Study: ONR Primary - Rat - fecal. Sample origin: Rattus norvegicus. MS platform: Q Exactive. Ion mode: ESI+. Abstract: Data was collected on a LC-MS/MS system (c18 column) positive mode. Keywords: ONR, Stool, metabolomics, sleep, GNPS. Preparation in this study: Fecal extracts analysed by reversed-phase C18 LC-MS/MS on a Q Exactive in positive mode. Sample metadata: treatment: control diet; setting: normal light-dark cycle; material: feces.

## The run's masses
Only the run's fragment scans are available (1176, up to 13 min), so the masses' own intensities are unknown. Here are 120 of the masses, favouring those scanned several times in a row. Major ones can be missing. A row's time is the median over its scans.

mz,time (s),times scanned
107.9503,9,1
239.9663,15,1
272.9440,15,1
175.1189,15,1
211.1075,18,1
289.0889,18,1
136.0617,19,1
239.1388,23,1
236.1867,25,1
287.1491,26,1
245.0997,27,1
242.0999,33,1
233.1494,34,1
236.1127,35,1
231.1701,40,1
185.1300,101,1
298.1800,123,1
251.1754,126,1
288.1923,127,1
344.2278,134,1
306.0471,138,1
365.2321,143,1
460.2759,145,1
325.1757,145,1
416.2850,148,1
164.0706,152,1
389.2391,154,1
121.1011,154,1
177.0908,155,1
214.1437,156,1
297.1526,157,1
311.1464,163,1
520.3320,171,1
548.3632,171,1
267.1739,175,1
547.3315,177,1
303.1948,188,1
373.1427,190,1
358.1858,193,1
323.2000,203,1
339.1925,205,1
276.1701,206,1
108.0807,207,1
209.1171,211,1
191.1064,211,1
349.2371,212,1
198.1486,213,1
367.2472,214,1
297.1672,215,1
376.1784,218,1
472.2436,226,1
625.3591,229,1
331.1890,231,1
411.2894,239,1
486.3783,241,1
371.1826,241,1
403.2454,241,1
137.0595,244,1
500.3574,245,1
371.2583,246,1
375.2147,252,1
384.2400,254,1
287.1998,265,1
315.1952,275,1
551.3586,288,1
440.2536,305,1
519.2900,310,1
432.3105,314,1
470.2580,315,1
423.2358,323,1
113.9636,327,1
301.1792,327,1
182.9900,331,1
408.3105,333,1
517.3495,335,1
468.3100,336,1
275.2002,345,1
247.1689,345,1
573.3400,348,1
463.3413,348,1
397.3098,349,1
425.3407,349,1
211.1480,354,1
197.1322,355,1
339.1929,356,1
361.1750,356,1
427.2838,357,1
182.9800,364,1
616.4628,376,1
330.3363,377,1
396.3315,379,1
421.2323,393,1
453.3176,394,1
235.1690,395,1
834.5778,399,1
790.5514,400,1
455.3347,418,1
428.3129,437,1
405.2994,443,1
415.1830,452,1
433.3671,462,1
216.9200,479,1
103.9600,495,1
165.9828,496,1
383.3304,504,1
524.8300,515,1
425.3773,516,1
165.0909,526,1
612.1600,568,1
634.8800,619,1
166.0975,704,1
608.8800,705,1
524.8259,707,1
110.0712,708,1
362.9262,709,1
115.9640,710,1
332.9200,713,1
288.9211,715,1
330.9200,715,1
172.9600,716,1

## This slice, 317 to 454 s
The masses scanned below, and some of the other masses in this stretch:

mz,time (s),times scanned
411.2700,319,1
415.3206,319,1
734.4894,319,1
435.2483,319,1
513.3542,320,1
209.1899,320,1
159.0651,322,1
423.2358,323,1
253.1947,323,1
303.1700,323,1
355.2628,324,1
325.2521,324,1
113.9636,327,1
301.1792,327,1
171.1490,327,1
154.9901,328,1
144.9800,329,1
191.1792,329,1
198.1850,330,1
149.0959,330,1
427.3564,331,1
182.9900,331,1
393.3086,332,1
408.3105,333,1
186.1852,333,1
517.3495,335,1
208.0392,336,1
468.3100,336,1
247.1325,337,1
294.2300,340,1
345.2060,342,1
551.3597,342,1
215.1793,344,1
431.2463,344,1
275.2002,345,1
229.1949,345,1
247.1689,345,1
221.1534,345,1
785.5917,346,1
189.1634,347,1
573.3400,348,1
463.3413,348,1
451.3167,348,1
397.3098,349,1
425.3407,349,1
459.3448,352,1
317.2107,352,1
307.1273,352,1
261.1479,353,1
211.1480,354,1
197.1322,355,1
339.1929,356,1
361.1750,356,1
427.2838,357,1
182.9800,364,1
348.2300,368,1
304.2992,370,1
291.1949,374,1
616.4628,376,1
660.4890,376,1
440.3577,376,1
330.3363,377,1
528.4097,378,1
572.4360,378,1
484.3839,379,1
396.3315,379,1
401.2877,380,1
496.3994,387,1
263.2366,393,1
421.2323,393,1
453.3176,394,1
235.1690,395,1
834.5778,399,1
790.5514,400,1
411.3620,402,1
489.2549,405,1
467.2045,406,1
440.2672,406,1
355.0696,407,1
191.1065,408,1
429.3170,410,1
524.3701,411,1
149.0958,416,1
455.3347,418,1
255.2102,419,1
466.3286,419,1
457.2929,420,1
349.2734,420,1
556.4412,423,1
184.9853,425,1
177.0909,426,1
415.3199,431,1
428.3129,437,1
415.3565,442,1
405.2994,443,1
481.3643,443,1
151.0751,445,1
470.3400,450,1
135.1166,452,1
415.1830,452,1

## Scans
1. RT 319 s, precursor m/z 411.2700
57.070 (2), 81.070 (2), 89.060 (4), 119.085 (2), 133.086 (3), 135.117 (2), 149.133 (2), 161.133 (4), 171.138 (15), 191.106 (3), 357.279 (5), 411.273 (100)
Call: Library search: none. Formula: undetermined. By mass alone: 171.138 C10H19O2+, 161.133 C12H17+, 149.133 C11H17+, 135.117 C10H15+, 133.086 C6H13O3+, 119.085 C9H11+, 89.060 C4H9O2+, 81.070 C6H9+, 57.070 C4H9+.

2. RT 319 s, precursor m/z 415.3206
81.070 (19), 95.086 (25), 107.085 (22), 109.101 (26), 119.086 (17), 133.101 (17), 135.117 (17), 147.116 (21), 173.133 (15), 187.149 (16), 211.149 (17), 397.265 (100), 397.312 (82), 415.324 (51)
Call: Composition C27H43O3+; not identified further. (p = 0.93).
Fragment ions: 415.324 C27H43O3+ (precursor); 397.312 C27H41O2+ (H2O lost); 211.149 C16H19+; 187.149 C14H19+; 173.133 C13H17+; 147.116 C11H15+; 135.117 C10H15+; 133.101 C10H13+; 119.086 C9H11+; 109.101 C8H13+; 107.085 C8H11+; 95.086 C7H11+; 81.070 C6H9+

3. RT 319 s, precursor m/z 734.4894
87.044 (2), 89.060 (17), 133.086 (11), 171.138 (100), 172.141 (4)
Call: Likely CCCCCCCC(=O)OCCOCCOCCOCCOCCOCCOCCOCCOCCOCCOCCOCCOCCO (C34H68O15, [M+NH4]+). (p = 0.73). Likely class: Fatty Acyls.
Structure candidates for C34H68O15 [M+NH4]+, most likely first: CCCCCCCC(=O)OCCOCCOCCOCCOCCOCCOCCOCCOCCOCCOCCOCCOCCO: 73%; CCCCC(CC)C(=O)OCCOCCOCCOCCOCCOCCOCCOCCOCCOCCOCCOCCOCCO: 4%; not listed: 23%
Fragment ions: 171.138 C10H19O2+ from *CCOC(=O)CCCCCCC; 133.086 C6H13O3+ from *CCOCCOCCO; 89.060 C4H9O2+ from *CCOCCO

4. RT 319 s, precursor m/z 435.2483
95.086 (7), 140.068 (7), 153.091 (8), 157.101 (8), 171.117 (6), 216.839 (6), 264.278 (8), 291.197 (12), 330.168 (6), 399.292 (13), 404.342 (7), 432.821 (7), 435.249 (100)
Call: Tentative composition C21H40O7P+. This scan alone may not settle the call.

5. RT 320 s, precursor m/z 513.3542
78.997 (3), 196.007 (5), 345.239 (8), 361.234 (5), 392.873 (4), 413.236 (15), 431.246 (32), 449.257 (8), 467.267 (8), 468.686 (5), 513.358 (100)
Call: Composition C30H50NaO5+; not identified further. This scan alone may not settle the call.

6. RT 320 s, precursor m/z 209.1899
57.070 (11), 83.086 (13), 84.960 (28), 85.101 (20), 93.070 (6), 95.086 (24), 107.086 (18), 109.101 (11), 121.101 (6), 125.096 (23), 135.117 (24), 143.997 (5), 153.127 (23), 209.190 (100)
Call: Composition C14H25O+; not identified further. (p = 1.00).
Fragment ions: 209.190 C14H25O+ (precursor); 153.127 C10H17O+ (C4H8 lost); 135.117 C10H15+ (C4H10O lost); 125.096 C8H13O+ (C6H12 lost); 121.101 C9H13+ (C5H12O lost); 109.101 C8H13+ (C6H12O lost); 107.086 C8H11+ (C6H14O lost); 95.086 C7H11+ (C7H14O lost); 93.070 C7H9+ (C7H16O lost); 85.101 C6H13+ (C8H12O lost); 83.086 C6H11+ (C8H14O lost); 57.070 C4H9+ (C10H16O lost)

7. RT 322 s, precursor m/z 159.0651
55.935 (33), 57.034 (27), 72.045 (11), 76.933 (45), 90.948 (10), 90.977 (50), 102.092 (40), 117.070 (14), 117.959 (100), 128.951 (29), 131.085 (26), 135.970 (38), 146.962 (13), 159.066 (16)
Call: Likely inorganic or metal-containing ion. This scan alone may not settle the call. (p = 0.78)

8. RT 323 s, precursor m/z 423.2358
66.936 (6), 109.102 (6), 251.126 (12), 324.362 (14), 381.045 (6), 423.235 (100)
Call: Tentative composition C21H36NaO7+. This scan alone may not settle the call.

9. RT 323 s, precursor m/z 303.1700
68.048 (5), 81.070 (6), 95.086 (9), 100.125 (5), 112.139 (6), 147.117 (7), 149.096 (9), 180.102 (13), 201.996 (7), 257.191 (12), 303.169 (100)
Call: Tentative composition C17H23N2O3+. (p = 0.65).
Structure candidates for C17H22N2O3 [M+H]+, most likely first: CC1(C)CC2CC(C)(CN2C(=O)c2ccc([N+](=O)[O-])cc2)C1: 11%; not listed: 89%
Fragment ions: 303.169 C17H23N2O3+ (precursor); 180.102 C10H14NO2+ (C7H9NO lost); 149.096 C10H13O+ (C7H10N2O2 lost); 147.117 C11H15+ (C6H8N2O3 lost); 95.086 C7H11+; 81.070 C6H9+

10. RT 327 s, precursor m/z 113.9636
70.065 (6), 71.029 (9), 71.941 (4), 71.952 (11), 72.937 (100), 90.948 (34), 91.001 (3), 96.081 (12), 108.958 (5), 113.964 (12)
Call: Likely iron adduct ion: FeC2H4NO+. (p = 0.97)

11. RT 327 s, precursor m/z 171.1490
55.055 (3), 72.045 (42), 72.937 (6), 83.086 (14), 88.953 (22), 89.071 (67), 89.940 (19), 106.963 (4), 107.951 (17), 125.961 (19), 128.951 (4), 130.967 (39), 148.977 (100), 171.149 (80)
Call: Tentative composition C9H19N2O+.

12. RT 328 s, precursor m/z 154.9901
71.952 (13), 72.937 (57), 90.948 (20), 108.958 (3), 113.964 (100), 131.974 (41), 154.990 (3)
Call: Likely inorganic or metal-containing ion. (p = 0.80)

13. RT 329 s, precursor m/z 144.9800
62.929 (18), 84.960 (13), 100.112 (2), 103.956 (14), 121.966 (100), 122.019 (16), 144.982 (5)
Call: Likely inorganic or metal-containing ion. (p = 0.80)

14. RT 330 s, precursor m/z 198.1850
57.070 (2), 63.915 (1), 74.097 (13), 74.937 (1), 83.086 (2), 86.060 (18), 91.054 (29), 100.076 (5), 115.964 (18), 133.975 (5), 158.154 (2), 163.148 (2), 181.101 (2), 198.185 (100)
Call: Tentative composition C12H24NO+. (p = 0.90).
Fragment ions: 198.185 C12H24NO+ (precursor); 163.148 C12H19+ (H2O + NH3 lost); 158.154 C9H20NO+ (C3H4 lost); 100.076 C5H10NO+ (C7H14 lost); 91.054 C7H7+; 86.060 C4H8NO+ (C8H16 lost); 83.086 C6H11+ (C6H13NO lost); 74.097 C4H12N+ (C8H12O lost); 57.070 C4H9+ (C8H15NO lost)

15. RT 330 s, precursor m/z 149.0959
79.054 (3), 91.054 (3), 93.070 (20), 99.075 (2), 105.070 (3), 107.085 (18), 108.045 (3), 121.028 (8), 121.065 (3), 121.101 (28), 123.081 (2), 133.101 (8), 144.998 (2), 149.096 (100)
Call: Composition C10H13O+; not identified further. (p = 1.00).
Fragment ions: 149.096 C10H13O+ (precursor); 123.081 C8H11O+ (C2H2 lost); 121.101 C9H13+ (CO lost); 121.065 C8H9O+ (C2H4 lost); 107.085 C8H11+ (C2H2O lost); 105.070 C8H9+ (C2H4O lost); 93.070 C7H9+ (C3H4O lost); 91.054 C7H7+ (C3H6O lost); 79.054 C6H7+ (C4H6O lost)

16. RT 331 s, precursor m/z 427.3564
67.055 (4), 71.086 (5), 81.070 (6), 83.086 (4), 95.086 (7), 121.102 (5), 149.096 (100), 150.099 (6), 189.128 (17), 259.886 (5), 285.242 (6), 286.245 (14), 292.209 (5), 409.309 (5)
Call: Tentative composition C29H47O2+. (p = 0.74).
Structure candidates for C29H46O2 [M+H]+, most likely first: Cholesta-3,5-dien-3-ol acetate, CC(=O)OC1=CC2=CCC3C(CCC4(C)C(C(C)CCCC(C)C)CCC34)C2(C)CC1: 10%; CC(C)=CCCC(C)=CCCC(C)CCCC1(C)CCc2c(C)c(O)c(C)c(C)c2O1: 8%; not listed: 82%
Fragment ions: 189.128 C13H17O+; 149.096 C10H13O+; 121.102 C9H13+; 95.086 C7H11+; 83.086 C6H11+; 81.070 C6H9+; 71.086 C5H11+

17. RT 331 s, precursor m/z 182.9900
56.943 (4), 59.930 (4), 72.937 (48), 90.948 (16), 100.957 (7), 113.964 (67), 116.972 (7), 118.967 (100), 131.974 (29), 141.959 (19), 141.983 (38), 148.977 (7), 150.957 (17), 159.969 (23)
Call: Likely inorganic or metal-containing ion. (p = 0.80)

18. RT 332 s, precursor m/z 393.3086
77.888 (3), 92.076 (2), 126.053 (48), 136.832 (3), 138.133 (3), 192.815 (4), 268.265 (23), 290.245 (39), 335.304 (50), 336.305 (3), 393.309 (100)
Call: Likely Myristamidopropyl betaine, CCCCCCCCCCCCCC(=O)NCCC[N+](C)(C)CC(=O)[O-] or a close isomer (C21H42N2O3, [M+Na]+). (p = 0.74). Likely class: Carboxylic acids and derivatives.
Fragment ions: 393.309 C21H42N2NaO3+ (precursor); 335.304 C19H40N2NaO+ (C2H2O2 lost); 290.245 C17H33NNaO+ (C4H9NO2 lost); 126.053 C4H9NNaO2+

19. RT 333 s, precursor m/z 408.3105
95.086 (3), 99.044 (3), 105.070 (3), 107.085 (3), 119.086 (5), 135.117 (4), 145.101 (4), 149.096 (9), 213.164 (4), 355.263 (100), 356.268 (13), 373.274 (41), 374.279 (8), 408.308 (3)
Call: Composition C24H42NO4+; not identified further. (p = 1.00). Likely class: Steroids and steroid derivatives.
Structure candidates for C24H38O4 [M+NH4]+, most likely first: Apocholic acid, CC(CCC(=O)O)C1CCC2=C3CCC4CC(O)CCC4(C)C3CC(O)C21C: 37%; 7alpha-hydroxy-3-oxo-5beta-cholan-24-oate, CC(CCC(=O)O)C1CCC2C3C(O)CC4CC(=O)CCC4(C)C3CCC12C: 7%; not listed: 56%
Fragment ions: 408.308 C24H42NO4+ (precursor); 373.274 C24H37O3+ (H2O + NH3 lost); 355.263 C24H35O2+ (2 H2O + NH3 lost); 213.164 C16H21+; 149.096 C10H13O+; 135.117 C10H15+; 119.086 C9H11+

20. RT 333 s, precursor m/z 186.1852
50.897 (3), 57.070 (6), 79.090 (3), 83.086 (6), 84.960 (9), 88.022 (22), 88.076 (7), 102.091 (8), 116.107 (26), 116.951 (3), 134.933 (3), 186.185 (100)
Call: [M+H]+ of C11H23NO; a weak lead is undecanamide, CCCCCCCCCCC(N)=O or something close to it. (p = 0.62).
Fragment ions: 186.185 C11H24NO+ (precursor); 116.107 C6H14NO+ (C5H10 lost); 102.091 C5H12NO+ (C6H12 lost); 88.076 C4H10NO+ (C7H14 lost); 83.086 C6H11+ (C5H13NO lost); 57.070 C4H9+ (C7H15NO lost)

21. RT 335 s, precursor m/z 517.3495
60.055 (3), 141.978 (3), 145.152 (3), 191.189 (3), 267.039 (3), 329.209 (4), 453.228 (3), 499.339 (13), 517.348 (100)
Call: Tentative composition C29H50NaO6+.

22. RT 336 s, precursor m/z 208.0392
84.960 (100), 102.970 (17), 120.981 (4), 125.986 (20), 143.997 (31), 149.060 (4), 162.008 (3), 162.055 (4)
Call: Likely inorganic or metal-containing ion. (p = 0.80)

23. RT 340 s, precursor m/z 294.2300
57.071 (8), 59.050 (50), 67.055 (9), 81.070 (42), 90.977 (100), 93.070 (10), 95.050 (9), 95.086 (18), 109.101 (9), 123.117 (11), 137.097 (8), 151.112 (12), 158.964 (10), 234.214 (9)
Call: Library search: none. Formula: undetermined. By mass alone: 93.070 C7H9+, 81.070 C6H9+, 67.055 C5H7+, 59.050 C3H7O+.

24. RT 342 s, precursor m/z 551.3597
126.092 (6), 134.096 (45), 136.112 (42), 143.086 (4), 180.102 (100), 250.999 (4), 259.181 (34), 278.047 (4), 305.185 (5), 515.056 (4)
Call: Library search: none. Formula: undetermined. By mass alone: 136.112 C9H14N+, 134.096 C9H12N+, 126.092 C7H12NO+.

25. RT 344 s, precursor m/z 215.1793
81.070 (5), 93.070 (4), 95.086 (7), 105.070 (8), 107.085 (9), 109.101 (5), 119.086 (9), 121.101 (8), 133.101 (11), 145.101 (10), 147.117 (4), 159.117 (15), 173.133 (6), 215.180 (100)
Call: Composition C16H23+; not identified further. (p = 1.00).
Fragment ions: 215.180 C16H23+ (precursor); 173.133 C13H17+ (C3H6 lost); 159.117 C12H15+ (C4H8 lost); 147.117 C11H15+ (C5H8 lost); 145.101 C11H13+ (C5H10 lost); 133.101 C10H13+ (C6H10 lost); 121.101 C9H13+ (C7H10 lost); 119.086 C9H11+ (C7H12 lost); 109.101 C8H13+ (C8H10 lost); 107.085 C8H11+ (C8H12 lost); 105.070 C8H9+ (C8H14 lost); 95.086 C7H11+ (C9H12 lost); 93.070 C7H9+ (C9H14 lost); 81.070 C6H9+ (C10H14 lost)

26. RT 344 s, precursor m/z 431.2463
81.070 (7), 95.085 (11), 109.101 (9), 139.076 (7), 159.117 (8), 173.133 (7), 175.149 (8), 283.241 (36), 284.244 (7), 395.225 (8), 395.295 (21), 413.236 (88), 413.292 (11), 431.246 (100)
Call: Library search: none. Formula: undetermined. Losses from the precursor: H2O to 413.236. By mass alone: 173.133 C13H17+, 159.117 C12H15+, 139.076 C8H11O2+, 109.101 C8H13+, 95.085 C7H11+, 81.070 C6H9+.

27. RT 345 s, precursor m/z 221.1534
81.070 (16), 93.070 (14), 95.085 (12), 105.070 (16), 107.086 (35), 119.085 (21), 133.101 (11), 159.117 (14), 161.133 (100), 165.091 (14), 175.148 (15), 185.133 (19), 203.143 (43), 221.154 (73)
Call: Composition C14H21O2+; not identified further. (p = 1.00).
Fragment ions: 221.154 C14H21O2+ (precursor); 203.143 C14H19O+ (H2O lost); 185.133 C14H17+ (2 H2O lost); 175.148 C13H19+ (CH2O2 lost); 165.091 C10H13O2+ (C4H8 lost); 161.133 C12H17+ (C2H4O2 lost); 159.117 C12H15+ (C2H6O2 lost); 133.101 C10H13+ (C4H8O2 lost); 119.085 C9H11+ (C5H10O2 lost); 107.086 C8H11+ (C6H10O2 lost); 105.070 C8H9+ (C6H12O2 lost); 95.085 C7H11+ (C7H10O2 lost); 93.070 C7H9+ (C7H12O2 lost); 81.070 C6H9+ (C8H12O2 lost)

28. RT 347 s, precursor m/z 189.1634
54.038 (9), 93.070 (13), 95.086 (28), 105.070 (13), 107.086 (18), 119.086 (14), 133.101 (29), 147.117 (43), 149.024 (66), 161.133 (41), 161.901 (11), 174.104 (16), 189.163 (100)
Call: Composition C14H21+; not identified further. (p = 1.00).
Structure candidates for C14H22O [M+H-H2O]+, most likely first: C=C(C)C1CCC2(C)CCC(O)C=C2C1: 7%; CC1(O)CCC2C=CCC3C(C21)C3(C)C (in silico): 3%; CC1=CC2(C=CC(C)O2)C(C(C)C)CC1: 3%; not listed: 87%
Fragment ions: 189.163 C14H21+ (precursor); 161.133 C12H17+ (C2H4 lost); 147.117 C11H15+ (C3H6 lost); 133.101 C10H13+ (C4H8 lost); 119.086 C9H11+ (C5H10 lost); 107.086 C8H11+ (C6H10 lost); 105.070 C8H9+ (C6H12 lost); 95.086 C7H11+ (C7H10 lost); 93.070 C7H9+ (C7H12 lost)

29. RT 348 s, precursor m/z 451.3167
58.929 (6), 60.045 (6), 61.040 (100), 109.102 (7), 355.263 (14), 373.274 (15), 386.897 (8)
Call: C25H43N2O5+; most likely C25H42N2O5 as [M+H]+. No structure assigned. This scan alone may not settle the call. (p = 0.77).
Structure candidates for C25H42N2O5 [M+H]+, most likely first: CC(CCC(=O)O)C1CCC2C3C(O)CC4CC(NC(N)=O)CCC4(C)C3CC(O)C12C (in silico): 12%; not listed: 88%
Fragment ions: 373.274 C24H37O3+ (CH6N2O2 lost); 355.263 C24H35O2+; 109.102 C8H13+; 60.045 C2H6NO+

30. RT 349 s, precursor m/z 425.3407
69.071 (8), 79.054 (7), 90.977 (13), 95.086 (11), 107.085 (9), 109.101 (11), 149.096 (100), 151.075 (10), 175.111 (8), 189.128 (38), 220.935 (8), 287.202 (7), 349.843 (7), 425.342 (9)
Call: [M+H]+ of C29H44O2; best candidate, uncertain: alpha-Tocotrienol, CC(C)=CCCC(C)=CCCC(C)=CCCC1(C)CCc2c(C)c(O)c(C)c(C)c2O1. (p = 0.61). Likely class: Prenol lipids.
Structure candidates for C29H44O2 [M+H]+, most likely first: alpha-Tocotrienol, CC(C)=CCCC(C)=CCCC(C)=CCCC1(C)CCc2c(C)c(O)c(C)c(C)c2O1: 61%; not listed: 39%
Fragment ions: 425.342 C29H45O2+ (precursor); 287.202 C19H27O2+ (C10H18 lost); 189.128 C13H17O+; 175.111 C12H15O+; 151.075 C9H11O2+; 149.096 C10H13O+; 109.101 C8H13+; 107.085 C8H11+; 95.086 C7H11+; 79.054 C6H7+; 69.071 C5H9+

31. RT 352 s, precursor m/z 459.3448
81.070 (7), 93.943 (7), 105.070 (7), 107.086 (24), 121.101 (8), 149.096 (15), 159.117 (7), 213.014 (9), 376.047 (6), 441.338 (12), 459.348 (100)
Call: Composition C29H47O4+; not identified further. This scan alone may not settle the call. (p = 0.92).
Structure candidates for C29H46O4 [M+H]+, most likely first: CC(C)CCCC(C)C1CCC2C3C(=O)C=C4CC(O)(CC(=O)O)CCC4(C)C3CCC12C: 12%; not listed: 88%
Fragment ions: 459.348 C29H47O4+ (precursor); 441.338 C29H45O3+ (H2O lost); 159.117 C12H15+; 149.096 C10H13O+; 121.101 C9H13+; 107.086 C8H11+; 105.070 C8H9+; 81.070 C6H9+

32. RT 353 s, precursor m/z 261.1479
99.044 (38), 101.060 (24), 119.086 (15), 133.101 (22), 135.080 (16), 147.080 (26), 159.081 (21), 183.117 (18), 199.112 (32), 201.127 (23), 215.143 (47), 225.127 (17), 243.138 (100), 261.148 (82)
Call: Composition C16H21O3+; not identified further. (p = 1.00).
Fragment ions: 261.148 C16H21O3+ (precursor); 243.138 C16H19O2+ (H2O lost); 225.127 C16H17O+ (2 H2O lost); 215.143 C15H19O+ (CH2O2 lost); 201.127 C14H17O+ (C2H4O2 lost); 199.112 C14H15O+ (C2H6O2 lost); 183.117 C14H15+ (C2H6O3 lost); 159.081 C11H11O+ (C5H10O2 lost); 147.080 C10H11O+ (C6H10O2 lost); 135.080 C9H11O+ (C7H10O2 lost); 133.101 C10H13+ (C6H8O3 lost); 119.086 C9H11+ (C7H10O3 lost); 101.060 C5H9O2+ (C11H12O lost); 99.044 C5H7O2+ (C11H14O lost)

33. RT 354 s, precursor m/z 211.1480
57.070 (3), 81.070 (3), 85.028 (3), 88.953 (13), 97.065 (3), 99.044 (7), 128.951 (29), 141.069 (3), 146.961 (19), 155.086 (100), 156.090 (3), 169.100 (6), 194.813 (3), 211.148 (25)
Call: Composition C16H19+; not identified further. This scan alone may not settle the call. (p = 0.96).
Fragment ions: 211.148 C16H19+ (precursor); 155.086 C12H11+ (C4H8 lost)

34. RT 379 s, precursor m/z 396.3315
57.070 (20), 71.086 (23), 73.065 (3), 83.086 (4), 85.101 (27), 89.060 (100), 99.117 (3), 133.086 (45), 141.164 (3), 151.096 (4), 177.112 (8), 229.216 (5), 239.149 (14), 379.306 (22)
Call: [M+NH4]+ of C20H42O6; a weak lead is 2-[2-[2-[2-(2-decoxyethoxy)ethoxy]ethoxy]ethoxy]ethanol, CCCCCCCCCCOCCOCCOCCOCCOCCO or something close to it. (p = 0.53). Likely class: Organooxygen compounds.
Fragment ions: 379.306 C20H43O6+ (NH3 lost); 239.149 C10H23O6+ (C10H23N lost); 177.112 C8H17O4+; 151.096 C6H15O4+; 133.086 C6H13O3+; 89.060 C4H9O2+; 85.101 C6H13+; 71.086 C5H11+; 57.070 C4H9+

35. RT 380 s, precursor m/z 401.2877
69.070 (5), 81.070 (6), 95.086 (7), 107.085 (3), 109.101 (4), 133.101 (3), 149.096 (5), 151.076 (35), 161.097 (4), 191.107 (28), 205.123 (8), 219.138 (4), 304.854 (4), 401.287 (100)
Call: Elutes with scan 34, and the two masses fit one molecule, C20H42O6, as [M+NH4]+ there and [M+Na]+ here. The ion is then C20H42NaO6+.
Fragment ions: 401.287 C20H42NaO6+ (precursor); 161.097 C11H13O+; 151.076 C9H11O2+; 149.096 C10H13O+; 133.101 C10H13+; 109.101 C8H13+; 107.085 C8H11+; 95.086 C7H11+; 81.070 C6H9+; 69.070 C5H9+

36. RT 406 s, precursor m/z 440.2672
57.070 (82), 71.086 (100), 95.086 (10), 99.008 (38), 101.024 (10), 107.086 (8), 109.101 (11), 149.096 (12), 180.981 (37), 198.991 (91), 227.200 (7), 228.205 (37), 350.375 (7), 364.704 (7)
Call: Tentative: Docusate (C20H38O7S, [M+NH4]+), CCCCC(CC)COC(=O)CC(C(=O)OCC(CC)CCCC)S(=O)(=O)O, or a close isomer. Belongs to Lipids and lipid-like molecules / Fatty Acyls.
Fragment ions: 198.991 C4H7O7S+; 180.981 C4H5O6S+; 101.024 C4H5O3+; 99.008 C4H3O3+; 71.086 C5H11+; 57.070 C4H9+

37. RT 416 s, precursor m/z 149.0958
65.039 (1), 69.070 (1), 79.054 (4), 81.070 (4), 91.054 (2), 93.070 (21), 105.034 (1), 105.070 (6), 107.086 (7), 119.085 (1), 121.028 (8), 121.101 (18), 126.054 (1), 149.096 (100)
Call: Composition C10H13O+; not identified further. Possibly formed in the source. (p = 1.00).
Fragment ions: 149.096 C10H13O+ (precursor); 121.101 C9H13+ (CO lost); 119.085 C9H11+ (CH2O lost); 107.086 C8H11+ (C2H2O lost); 105.070 C8H9+ (C2H4O lost); 105.034 C7H5O+ (C3H8 lost); 93.070 C7H9+ (C3H4O lost); 91.054 C7H7+ (C3H6O lost); 81.070 C6H9+ (C4H4O lost); 79.054 C6H7+ (C4H6O lost); 69.070 C5H9+ (C5H4O lost); 65.039 C5H5+ (C5H8O lost)

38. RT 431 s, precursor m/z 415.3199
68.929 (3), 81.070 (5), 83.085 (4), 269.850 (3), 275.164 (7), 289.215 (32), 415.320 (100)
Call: Composition C27H43O3+; not identified further. (p = 0.99).
Structure candidates for C27H42O3 [M+H]+, most likely first: CCCCCCC(C)(C)c1cc2c(c3c1CCCO3)C1CC(O)CCC1C(C)(C)O2: 11%; not listed: 89%
Fragment ions: 415.320 C27H43O3+ (precursor); 289.215 C19H29O2+ (C8H14O lost); 275.164 C17H23O3+ (C10H20 lost); 83.085 C6H11+; 81.070 C6H9+

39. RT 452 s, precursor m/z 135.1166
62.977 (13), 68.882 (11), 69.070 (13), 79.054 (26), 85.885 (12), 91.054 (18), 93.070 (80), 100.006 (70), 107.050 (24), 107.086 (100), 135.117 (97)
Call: Composition C10H15+; not identified further. (p = 1.00).
Fragment ions: 135.117 C10H15+ (precursor); 107.086 C8H11+ (C2H4 lost); 93.070 C7H9+ (C3H6 lost); 91.054 C7H7+ (C3H8 lost); 79.054 C6H7+ (C4H8 lost); 69.070 C5H9+ (C5H6 lost)

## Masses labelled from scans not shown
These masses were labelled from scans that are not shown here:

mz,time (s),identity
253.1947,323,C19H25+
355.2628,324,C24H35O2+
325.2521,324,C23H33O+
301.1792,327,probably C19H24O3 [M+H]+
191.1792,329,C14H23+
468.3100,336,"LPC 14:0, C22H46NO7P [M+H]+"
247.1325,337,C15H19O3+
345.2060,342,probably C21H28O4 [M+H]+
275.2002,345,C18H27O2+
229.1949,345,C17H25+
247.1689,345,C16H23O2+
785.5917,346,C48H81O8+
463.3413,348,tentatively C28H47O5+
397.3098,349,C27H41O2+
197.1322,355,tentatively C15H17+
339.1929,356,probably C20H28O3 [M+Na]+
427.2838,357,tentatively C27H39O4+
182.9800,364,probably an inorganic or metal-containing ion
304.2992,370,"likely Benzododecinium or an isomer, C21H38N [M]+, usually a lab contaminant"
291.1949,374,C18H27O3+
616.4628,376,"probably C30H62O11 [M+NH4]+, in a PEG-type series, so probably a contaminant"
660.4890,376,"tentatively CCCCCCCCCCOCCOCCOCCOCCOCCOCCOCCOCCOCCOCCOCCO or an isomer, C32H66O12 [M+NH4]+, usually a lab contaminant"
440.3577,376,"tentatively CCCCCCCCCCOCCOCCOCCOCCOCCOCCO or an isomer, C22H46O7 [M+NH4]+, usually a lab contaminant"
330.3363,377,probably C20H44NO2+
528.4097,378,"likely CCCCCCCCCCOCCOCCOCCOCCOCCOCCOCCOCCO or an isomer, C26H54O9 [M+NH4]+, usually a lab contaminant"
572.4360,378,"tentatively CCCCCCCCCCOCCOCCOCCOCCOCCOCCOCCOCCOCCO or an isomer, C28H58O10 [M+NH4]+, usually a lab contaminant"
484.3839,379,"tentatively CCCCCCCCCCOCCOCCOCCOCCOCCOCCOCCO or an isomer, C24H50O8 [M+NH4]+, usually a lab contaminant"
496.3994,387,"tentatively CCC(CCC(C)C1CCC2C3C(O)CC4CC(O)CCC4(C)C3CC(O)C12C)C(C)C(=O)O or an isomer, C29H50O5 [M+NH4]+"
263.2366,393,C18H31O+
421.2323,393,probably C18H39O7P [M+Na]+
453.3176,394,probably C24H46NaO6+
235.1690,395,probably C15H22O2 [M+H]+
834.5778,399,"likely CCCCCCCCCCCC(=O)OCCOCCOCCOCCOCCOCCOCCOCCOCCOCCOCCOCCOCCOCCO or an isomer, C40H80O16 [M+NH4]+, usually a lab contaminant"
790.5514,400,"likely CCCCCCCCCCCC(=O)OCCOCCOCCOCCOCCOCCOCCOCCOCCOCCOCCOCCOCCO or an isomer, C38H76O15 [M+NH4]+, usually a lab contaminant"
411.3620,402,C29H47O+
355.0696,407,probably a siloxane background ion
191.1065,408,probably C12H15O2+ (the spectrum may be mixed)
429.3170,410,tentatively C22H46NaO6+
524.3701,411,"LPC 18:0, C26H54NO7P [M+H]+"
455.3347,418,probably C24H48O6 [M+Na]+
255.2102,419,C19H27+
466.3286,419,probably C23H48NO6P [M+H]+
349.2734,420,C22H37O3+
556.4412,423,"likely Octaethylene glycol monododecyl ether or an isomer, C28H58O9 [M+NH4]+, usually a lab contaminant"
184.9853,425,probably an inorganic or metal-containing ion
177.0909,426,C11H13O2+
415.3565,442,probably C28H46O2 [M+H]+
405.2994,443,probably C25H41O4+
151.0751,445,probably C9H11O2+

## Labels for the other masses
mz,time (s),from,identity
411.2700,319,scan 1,no label
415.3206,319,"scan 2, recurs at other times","C27H43O3+ (perhaps background, or a peak's tail)"
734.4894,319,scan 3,"likely CCCCCCCC(=O)OCCOCCOCCOCCOCCOCCOCCOCCOCCOCCOCCOCCOCCO, C34H68O15 [M+NH4]+, usually a lab contaminant"
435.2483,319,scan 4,tentatively C21H40O7P+
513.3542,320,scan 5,probably C30H50NaO5+
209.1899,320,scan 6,C14H25O+
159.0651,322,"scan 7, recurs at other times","probably an inorganic or metal-containing ion (perhaps background, or a peak's tail)"
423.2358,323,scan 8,tentatively C21H36NaO7+
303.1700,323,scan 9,tentatively C17H23N2O3+
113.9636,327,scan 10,probably an iron adduct ion
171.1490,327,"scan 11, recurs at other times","tentatively C9H19N2O+ (perhaps background, or a peak's tail)"
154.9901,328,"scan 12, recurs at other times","probably an inorganic or metal-containing ion (perhaps background, or a peak's tail)"
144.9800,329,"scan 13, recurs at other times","probably an inorganic or metal-containing ion (perhaps background, or a peak's tail)"
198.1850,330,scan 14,tentatively C12H24NO+
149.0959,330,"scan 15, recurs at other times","C10H13O+ (perhaps background, or a peak's tail)"
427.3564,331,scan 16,tentatively C29H47O2+
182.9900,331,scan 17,probably an inorganic or metal-containing ion
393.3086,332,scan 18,"likely Myristamidopropyl betaine or an isomer, C21H42N2O3 [M+Na]+, usually a lab contaminant"
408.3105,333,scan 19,C24H42NO4+
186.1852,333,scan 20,"tentatively undecanamide or an isomer, C11H23NO [M+H]+"
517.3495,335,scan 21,tentatively C29H50NaO6+
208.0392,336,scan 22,probably an inorganic or metal-containing ion
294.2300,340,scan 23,no label
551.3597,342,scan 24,no label
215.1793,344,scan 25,C16H23+
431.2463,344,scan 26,no label
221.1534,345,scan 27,C14H21O2+
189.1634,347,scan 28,C14H21+
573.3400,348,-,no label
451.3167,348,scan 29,probably C25H42N2O5 [M+H]+
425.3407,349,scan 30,"tentatively alpha-Tocotrienol, C29H44O2 [M+H]+"
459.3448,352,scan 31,probably C29H47O4+
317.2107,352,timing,probably [M+H]+ of the molecule that gives 339.1929 (C20H28O3)
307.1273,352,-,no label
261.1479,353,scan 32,C16H21O3+
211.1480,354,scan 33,probably C16H19+
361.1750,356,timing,probably [M+2Na-H]+ of the molecule that gives 339.1929 (C20H28O3)
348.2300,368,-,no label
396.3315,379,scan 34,"tentatively 2-[2-[2-[2-(2-decoxyethoxy)ethoxy]ethoxy]ethoxy]ethanol or an isomer, C20H42O6 [M+NH4]+, usually a lab contaminant"
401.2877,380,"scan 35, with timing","probably [M+Na]+ of the molecule that gives 396.3315 (C20H42O6), usually a lab contaminant"
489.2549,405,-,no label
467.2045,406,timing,"probably [M+2Na-H]+ of the molecule that gives 440.2672 (tentatively Docusate or an isomer), usually a lab contaminant"
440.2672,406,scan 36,"tentatively Docusate or an isomer, C20H38O7S [M+NH4]+, usually a lab contaminant"
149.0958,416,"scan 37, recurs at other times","C10H13O+ (perhaps background, or a peak's tail)"
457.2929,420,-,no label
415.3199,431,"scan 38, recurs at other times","C27H43O3+ (perhaps background, or a peak's tail)"
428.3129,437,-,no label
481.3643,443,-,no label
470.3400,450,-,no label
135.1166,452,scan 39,C10H15+
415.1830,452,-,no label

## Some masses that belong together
- At 356 s, 3 masses probably come from one molecule, C20H28O3: 339.1929 [M+Na]+, 317.2107 [M+H]+ and 361.1750 [M+2Na-H]+.
- At 379 s, 2 masses probably come from one molecule, tentatively 2-[2-[2-[2-(2-decoxyethoxy)ethoxy]ethoxy]ethoxy]ethanol or an isomer (C20H42O6), usually a lab contaminant: 396.3315 [M+NH4]+ and 401.2877 [M+Na]+.
- At 406 s, 2 masses probably come from one molecule, tentatively Docusate or an isomer (C20H38O7S), usually a lab contaminant: 440.2672 [M+NH4]+ and 467.2045 [M+2Na-H]+.